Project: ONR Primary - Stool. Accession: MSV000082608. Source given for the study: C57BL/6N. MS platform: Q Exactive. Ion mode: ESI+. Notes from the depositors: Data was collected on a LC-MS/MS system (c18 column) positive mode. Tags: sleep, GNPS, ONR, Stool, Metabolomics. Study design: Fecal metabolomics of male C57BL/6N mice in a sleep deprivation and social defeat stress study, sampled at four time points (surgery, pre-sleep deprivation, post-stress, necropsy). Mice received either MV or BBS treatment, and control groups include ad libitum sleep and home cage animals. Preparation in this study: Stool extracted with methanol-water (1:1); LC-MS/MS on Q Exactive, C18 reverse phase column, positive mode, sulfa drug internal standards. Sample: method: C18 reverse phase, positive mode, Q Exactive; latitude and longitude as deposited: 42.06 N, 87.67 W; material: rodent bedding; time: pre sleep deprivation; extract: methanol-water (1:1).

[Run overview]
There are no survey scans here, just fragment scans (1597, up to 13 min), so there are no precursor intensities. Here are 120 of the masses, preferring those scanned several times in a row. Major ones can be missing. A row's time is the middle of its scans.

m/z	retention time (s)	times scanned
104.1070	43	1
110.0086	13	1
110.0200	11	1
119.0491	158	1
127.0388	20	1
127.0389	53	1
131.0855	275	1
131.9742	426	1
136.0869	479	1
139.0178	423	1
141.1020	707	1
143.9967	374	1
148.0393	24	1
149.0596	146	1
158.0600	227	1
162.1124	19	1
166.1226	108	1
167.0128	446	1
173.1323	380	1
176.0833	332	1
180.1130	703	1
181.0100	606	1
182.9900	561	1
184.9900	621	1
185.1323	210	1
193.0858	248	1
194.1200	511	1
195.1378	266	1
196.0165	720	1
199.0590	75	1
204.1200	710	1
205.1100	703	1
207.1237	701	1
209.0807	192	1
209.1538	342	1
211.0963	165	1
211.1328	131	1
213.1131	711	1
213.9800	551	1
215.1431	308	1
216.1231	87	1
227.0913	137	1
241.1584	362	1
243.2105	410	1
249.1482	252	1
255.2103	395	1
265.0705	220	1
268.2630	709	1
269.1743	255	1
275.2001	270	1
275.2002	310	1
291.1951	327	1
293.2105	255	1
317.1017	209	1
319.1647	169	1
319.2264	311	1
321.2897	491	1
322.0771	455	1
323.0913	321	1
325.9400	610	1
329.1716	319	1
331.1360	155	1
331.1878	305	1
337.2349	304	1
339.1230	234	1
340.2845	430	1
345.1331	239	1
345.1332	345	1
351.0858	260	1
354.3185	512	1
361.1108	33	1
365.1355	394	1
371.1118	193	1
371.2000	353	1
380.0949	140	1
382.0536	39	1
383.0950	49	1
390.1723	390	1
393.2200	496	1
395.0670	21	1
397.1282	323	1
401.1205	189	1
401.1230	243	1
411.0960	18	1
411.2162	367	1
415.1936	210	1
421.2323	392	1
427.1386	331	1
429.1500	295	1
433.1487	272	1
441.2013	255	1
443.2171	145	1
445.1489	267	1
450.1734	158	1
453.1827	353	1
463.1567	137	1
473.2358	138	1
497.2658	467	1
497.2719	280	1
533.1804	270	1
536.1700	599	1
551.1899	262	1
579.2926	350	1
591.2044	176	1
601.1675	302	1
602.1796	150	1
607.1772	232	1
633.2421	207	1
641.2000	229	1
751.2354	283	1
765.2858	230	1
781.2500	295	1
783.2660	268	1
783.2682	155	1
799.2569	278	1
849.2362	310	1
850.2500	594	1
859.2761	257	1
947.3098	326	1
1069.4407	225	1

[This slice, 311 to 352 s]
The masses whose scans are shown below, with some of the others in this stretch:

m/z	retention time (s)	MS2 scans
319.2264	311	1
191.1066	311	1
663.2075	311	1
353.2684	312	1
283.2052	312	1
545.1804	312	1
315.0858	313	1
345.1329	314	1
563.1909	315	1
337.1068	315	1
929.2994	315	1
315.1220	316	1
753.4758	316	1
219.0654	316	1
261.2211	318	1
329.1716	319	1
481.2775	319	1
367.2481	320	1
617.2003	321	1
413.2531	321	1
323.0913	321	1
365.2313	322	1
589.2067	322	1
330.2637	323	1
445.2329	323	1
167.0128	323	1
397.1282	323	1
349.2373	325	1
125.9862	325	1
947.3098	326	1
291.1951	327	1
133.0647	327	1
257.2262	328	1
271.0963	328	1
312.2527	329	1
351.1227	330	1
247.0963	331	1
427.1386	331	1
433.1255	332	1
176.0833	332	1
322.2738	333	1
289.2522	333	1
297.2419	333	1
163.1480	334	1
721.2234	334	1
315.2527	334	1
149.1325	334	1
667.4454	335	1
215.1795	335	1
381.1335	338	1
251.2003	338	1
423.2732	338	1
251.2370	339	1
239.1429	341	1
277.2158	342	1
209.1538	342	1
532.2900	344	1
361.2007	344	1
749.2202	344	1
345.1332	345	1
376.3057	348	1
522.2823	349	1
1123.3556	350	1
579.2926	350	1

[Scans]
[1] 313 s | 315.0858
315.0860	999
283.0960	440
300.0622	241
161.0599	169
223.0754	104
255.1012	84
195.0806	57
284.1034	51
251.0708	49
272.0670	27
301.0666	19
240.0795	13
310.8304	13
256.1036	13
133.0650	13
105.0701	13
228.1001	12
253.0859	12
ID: The ion is C17H15O6+. Confidence 0.95.

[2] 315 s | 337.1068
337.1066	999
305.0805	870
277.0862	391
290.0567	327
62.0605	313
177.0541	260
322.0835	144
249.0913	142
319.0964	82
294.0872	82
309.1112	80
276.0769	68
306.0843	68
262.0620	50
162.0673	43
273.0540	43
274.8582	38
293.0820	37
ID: The ion is C20H17O5+. Confidence 1.00.
Possible structures for C20H18O6 [M+H-H2O]+ (probability):
  COc1cc(C=C(C=O)Oc2ccc(C=CC=O)cc2OC)ccc1O (9%)
  COc1cc(C2Oc3c(OC)cc(C=CC=O)cc3C2C=O)ccc1O (9%)
  COc1cc(C=C(C=O)c2c(C=CC=O)ccc(OC)c2O)ccc1O (6%)
  something else (76%)

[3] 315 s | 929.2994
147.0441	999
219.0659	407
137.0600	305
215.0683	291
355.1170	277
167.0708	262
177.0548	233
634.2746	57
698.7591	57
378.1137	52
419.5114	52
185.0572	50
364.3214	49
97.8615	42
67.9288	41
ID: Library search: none. No confident formula. Low-mass fragments fit 167.0708 C9H11O3+, 137.0600 C8H9O2+.

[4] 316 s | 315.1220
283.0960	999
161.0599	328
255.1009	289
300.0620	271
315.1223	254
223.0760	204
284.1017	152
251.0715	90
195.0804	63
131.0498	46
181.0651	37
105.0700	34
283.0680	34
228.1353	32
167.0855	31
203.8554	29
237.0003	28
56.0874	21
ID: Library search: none. Ranked ion formulas (unconfirmed): C18H19O5+, score 0.86. If right, neutral C18H18O5, [M+H]+. Neutral losses: CH4O to 283.0960, C2H4O2 to 255.1009.

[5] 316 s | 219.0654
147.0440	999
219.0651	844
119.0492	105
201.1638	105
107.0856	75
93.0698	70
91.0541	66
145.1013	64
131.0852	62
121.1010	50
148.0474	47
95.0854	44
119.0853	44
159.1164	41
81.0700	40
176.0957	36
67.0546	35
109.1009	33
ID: Best ion formula, uncertain: C12H11O4+. Confidence 0.70.

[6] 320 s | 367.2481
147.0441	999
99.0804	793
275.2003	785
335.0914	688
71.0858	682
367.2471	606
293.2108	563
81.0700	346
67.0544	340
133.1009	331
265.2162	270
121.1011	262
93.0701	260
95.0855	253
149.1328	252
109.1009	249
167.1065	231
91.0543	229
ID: The ion is C21H35O5+. Confidence 1.00.

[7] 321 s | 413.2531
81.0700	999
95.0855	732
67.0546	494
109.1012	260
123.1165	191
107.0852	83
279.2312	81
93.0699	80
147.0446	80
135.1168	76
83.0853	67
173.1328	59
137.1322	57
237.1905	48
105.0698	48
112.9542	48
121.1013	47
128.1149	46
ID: The ion is C22H37O7+. Confidence 0.99.

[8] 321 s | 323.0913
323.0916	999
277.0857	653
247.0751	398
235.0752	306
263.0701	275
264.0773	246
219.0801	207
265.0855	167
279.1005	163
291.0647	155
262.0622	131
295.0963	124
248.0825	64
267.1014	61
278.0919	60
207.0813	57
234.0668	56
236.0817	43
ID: The ion is C19H15O5+. Confidence 1.00.

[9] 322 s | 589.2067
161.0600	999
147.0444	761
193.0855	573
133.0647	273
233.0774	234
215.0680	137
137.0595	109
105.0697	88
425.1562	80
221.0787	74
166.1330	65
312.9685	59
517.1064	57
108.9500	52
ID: Best ion formula, uncertain: C31H34NaO10+. Confidence 0.58.

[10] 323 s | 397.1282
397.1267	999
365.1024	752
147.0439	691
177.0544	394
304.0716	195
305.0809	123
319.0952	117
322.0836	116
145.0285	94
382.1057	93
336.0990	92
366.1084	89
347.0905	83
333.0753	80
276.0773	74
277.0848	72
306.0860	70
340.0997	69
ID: The ion is C22H21O7+. Confidence 0.95.

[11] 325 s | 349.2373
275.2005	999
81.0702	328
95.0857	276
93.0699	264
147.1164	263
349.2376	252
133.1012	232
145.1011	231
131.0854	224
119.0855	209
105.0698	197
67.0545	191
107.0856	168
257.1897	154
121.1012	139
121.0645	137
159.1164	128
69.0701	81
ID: The ion is C21H33O4+. Confidence 1.00.

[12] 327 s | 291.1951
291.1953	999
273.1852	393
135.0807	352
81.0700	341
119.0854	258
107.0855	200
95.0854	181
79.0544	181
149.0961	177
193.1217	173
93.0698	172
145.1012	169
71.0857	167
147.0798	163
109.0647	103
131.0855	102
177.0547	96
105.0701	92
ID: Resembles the [M+H-H2O]+ spectrum of FA 18:3;O (m/z 277.2162); the precursor differs by +O -H2. 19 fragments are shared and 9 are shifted. Ion formula C18H27O3+. The scaffold is a hypothesis.

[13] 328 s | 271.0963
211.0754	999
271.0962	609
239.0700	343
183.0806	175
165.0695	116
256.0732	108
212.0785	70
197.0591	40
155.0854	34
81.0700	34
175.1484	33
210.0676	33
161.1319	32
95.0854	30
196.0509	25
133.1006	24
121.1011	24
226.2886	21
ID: The ion is C16H15O4+. Confidence 1.00.

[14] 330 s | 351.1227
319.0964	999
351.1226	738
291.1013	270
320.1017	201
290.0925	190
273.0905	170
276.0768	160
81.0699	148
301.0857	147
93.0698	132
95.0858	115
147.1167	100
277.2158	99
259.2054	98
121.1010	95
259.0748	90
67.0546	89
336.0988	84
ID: The ion is C21H19O5+. Confidence 1.00.

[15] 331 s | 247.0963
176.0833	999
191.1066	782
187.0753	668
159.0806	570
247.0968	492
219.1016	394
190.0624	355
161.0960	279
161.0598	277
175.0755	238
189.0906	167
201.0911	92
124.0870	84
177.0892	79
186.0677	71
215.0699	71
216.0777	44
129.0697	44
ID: The ion is C14H15O4+. Confidence 0.99.

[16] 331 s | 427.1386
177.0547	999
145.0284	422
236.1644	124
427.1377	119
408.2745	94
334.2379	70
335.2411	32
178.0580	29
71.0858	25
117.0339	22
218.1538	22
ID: Best ion formula, uncertain: C23H23O8+. Confidence 0.84.
Possible structures (probability):
  Diferuloyl glycerol, COc1cc(C=CC(=O)OCC(O)COC(=O)C=Cc2ccc(O)c(OC)c2)ccc1O as [M+H-H2O]+ (24%)
  COc1cc(C=CC(=O)C(CC(=O)O)=C(O)C=Cc2ccc(O)c(OC)c2)ccc1O as [M+H]+ (5%)
  1,2-diferuloyl-glycerol, COc1cc(C=CC(=O)OCC(CO)OC(=O)C=Cc2ccc(O)c(OC)c2)ccc1O as [M+H-H2O]+ (4%)
  something else (67%)

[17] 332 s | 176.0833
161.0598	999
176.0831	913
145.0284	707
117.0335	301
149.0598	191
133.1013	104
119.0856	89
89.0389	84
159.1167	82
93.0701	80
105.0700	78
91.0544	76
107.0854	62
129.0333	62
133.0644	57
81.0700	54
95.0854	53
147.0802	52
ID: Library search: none. No confident formula. Low-mass fragments fit 119.0856 C9H11+, 105.0700 C8H9+, 93.0701 C7H9+, 91.0544 C7H7+, 89.0389 C7H5+.

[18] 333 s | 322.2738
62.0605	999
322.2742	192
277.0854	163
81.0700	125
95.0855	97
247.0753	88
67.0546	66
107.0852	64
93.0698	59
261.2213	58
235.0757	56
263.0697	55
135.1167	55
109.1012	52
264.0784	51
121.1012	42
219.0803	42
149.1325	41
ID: NAE 18:3, C20H35NO2, [M+H]+; N-acylethanolamine by its class-specific fragments.

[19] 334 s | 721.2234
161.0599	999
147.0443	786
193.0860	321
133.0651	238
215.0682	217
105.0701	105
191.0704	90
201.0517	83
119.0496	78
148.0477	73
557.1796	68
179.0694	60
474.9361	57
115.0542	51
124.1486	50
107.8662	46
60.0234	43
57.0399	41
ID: [M+Na]+ of C39H38O12; best candidate, uncertain: Dadahol A, COc1cc(C(O)C(COC(=O)C=Cc2ccc(O)cc2)Oc2c(OC)cc(C=CCOC(=O)C=Cc3ccc(O)cc3)cc2OC)ccc1O. Confidence 0.64.
Possible structures for C39H38O12 [M+Na]+ (probability):
  Dadahol A, COc1cc(C(O)C(COC(=O)C=Cc2ccc(O)cc2)Oc2c(OC)cc(C=CCOC(=O)C=Cc3ccc(O)cc3)cc2OC)ccc1O (64%)
  COc1cc(C(OC(=O)C=Cc2ccc(O)cc2)C(COC(=O)C=Cc2ccc(O)cc2)Oc2c(OC)cc(C=CCO)cc2OC)ccc1O (in silico) (3%)
  something else (33%)

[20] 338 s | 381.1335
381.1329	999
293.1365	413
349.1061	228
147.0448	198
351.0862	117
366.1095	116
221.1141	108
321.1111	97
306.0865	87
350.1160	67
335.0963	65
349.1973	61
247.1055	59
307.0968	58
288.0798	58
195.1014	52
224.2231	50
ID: Best ion formula, uncertain: C22H21O6+. This scan alone may not settle the call. Confidence 0.67.

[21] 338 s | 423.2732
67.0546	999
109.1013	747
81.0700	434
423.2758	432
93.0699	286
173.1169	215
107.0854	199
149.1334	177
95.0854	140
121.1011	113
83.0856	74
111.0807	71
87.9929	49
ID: The ion is C24H39O6+. Confidence 0.98. Likely class: Fatty Acyls.

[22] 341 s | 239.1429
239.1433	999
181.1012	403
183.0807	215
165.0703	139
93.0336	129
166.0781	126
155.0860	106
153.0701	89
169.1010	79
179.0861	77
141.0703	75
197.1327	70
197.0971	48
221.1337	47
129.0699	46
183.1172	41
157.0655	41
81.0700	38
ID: The ion is C17H19O+. Confidence 0.99.

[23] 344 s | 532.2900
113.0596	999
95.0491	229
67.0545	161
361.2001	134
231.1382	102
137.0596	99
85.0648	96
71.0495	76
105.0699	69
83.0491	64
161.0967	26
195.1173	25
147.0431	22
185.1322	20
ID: Likely iso-Roridine E, CC1=CC(=O)OCC23CCC(C)=CC2OC2CC(OC(=O)C=CC=CC(C(C)O)OCC1)C3(C)C21CO1 or a close isomer (C29H38O8, [M+NH4]+). Confidence 0.77.
Possible structures for C29H38O8 [M+NH4]+ (probability):
  iso-Roridine E, CC1=CC(=O)OCC23CCC(C)=CC2OC2CC(OC(=O)C=CC=CC(C(C)O)OCC1)C3(C)C21CO1 (39%)
  Isororidin p, CC1=CC(=O)OCC23CCC(C)=CC2OC2CC(OC(=O)C=CC=CC(O)C(C)OCC1)C3(C)C21CO1 (10%)
  Miophytocen B, C=C1CCC23COC(=O)C=C(C)CCOC(C(C)O)C=CC=CC(=O)OC4CC5OC2C1CC5(O)C43C (8%)
  CC1=CC(=O)OCC23CCC(C)=CC2OC2CC(OC(=O)C=CC=CC(C(C)O)OCC1)C3(C)C1OC21 (8%)
  something else (35%)

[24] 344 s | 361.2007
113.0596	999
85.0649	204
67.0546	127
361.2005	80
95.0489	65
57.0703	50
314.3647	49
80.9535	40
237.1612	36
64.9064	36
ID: The ion is C21H29O5+. Confidence 0.97.
Possible structures for C21H30O6 [M+H-H2O]+ (probability):
  Verrol, CC(=CC(=O)OCC12CCC(C)=CC1OC1CC(O)C2(C)C12CO2)CCO (26%)
  something else (74%)

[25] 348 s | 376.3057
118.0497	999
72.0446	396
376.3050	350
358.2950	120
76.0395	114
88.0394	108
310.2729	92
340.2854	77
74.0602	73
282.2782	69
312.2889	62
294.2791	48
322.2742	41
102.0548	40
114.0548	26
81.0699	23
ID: C20H42NO5+; most likely C20H41NO5 as [M+H]+. No structure assigned. Confidence 1.00. Likely class: Carboxylic acids and derivatives.
Possible structures for C20H41NO5 [M+H]+ (probability):
  CCCCCCCCCCCCCCC(O)C(O)C(CO)NCC(=O)O (in silico) (19%)
  something else (81%)

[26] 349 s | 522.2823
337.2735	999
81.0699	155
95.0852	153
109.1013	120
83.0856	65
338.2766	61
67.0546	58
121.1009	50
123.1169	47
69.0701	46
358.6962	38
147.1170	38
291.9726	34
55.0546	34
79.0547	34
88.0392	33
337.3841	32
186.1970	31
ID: The ion is C24H45NO9P+. Confidence 0.99. Likely class: Glycerophospholipids.

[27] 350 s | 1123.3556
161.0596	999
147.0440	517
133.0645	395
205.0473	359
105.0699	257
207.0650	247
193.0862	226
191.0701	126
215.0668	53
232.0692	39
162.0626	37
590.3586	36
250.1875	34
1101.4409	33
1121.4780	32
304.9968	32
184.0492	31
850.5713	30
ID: Best ion formula, uncertain: C60H60NaO20+. Confidence 0.51.

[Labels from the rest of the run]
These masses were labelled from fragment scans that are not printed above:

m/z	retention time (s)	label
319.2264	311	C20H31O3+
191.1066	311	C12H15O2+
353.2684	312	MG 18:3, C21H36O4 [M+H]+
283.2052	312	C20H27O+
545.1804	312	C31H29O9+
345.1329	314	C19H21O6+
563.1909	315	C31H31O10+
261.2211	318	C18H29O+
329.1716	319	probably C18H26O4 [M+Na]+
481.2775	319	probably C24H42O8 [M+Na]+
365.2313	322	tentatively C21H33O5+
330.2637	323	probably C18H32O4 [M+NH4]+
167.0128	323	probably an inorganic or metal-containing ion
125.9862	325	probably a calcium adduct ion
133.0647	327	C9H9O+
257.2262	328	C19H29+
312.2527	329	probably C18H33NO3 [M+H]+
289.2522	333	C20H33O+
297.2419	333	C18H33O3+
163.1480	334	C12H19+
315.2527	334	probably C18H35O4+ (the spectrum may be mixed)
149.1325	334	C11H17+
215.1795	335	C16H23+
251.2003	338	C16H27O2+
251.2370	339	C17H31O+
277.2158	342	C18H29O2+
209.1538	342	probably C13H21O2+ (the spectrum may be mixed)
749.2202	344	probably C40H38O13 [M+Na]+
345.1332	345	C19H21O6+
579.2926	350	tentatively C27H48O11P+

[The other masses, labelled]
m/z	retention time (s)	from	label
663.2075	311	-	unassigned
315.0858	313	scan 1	C17H15O6+
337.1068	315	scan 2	C20H17O5+
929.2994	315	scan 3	unassigned
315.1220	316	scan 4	unassigned
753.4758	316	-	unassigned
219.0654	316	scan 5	tentatively C12H11O4+
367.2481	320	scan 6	C21H35O5+
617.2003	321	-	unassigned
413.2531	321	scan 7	C22H37O7+
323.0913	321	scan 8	C19H15O5+
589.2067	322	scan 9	tentatively C31H34NaO10+
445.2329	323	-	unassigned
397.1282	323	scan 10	C22H21O7+
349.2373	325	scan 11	C21H33O4+
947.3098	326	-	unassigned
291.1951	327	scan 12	C18H27O3+
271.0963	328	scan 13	C16H15O4+
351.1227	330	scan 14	C21H19O5+
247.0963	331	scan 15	C14H15O4+
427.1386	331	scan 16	tentatively C23H23O8+
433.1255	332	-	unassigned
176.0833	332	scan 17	unassigned
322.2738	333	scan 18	NAE 18:3, C20H35NO2 [M+H]+
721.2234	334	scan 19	tentatively Dadahol A, C39H38O12 [M+Na]+
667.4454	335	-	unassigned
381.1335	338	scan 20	tentatively C22H21O6+
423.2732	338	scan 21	C24H39O6+
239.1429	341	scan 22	C17H19O+
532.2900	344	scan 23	likely iso-Roridine E or an isomer, C29H38O8 [M+NH4]+
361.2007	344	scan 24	C21H29O5+
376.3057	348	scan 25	probably C20H41NO5 [M+H]+
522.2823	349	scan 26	C24H45NO9P+
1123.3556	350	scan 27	tentatively C60H60NaO20+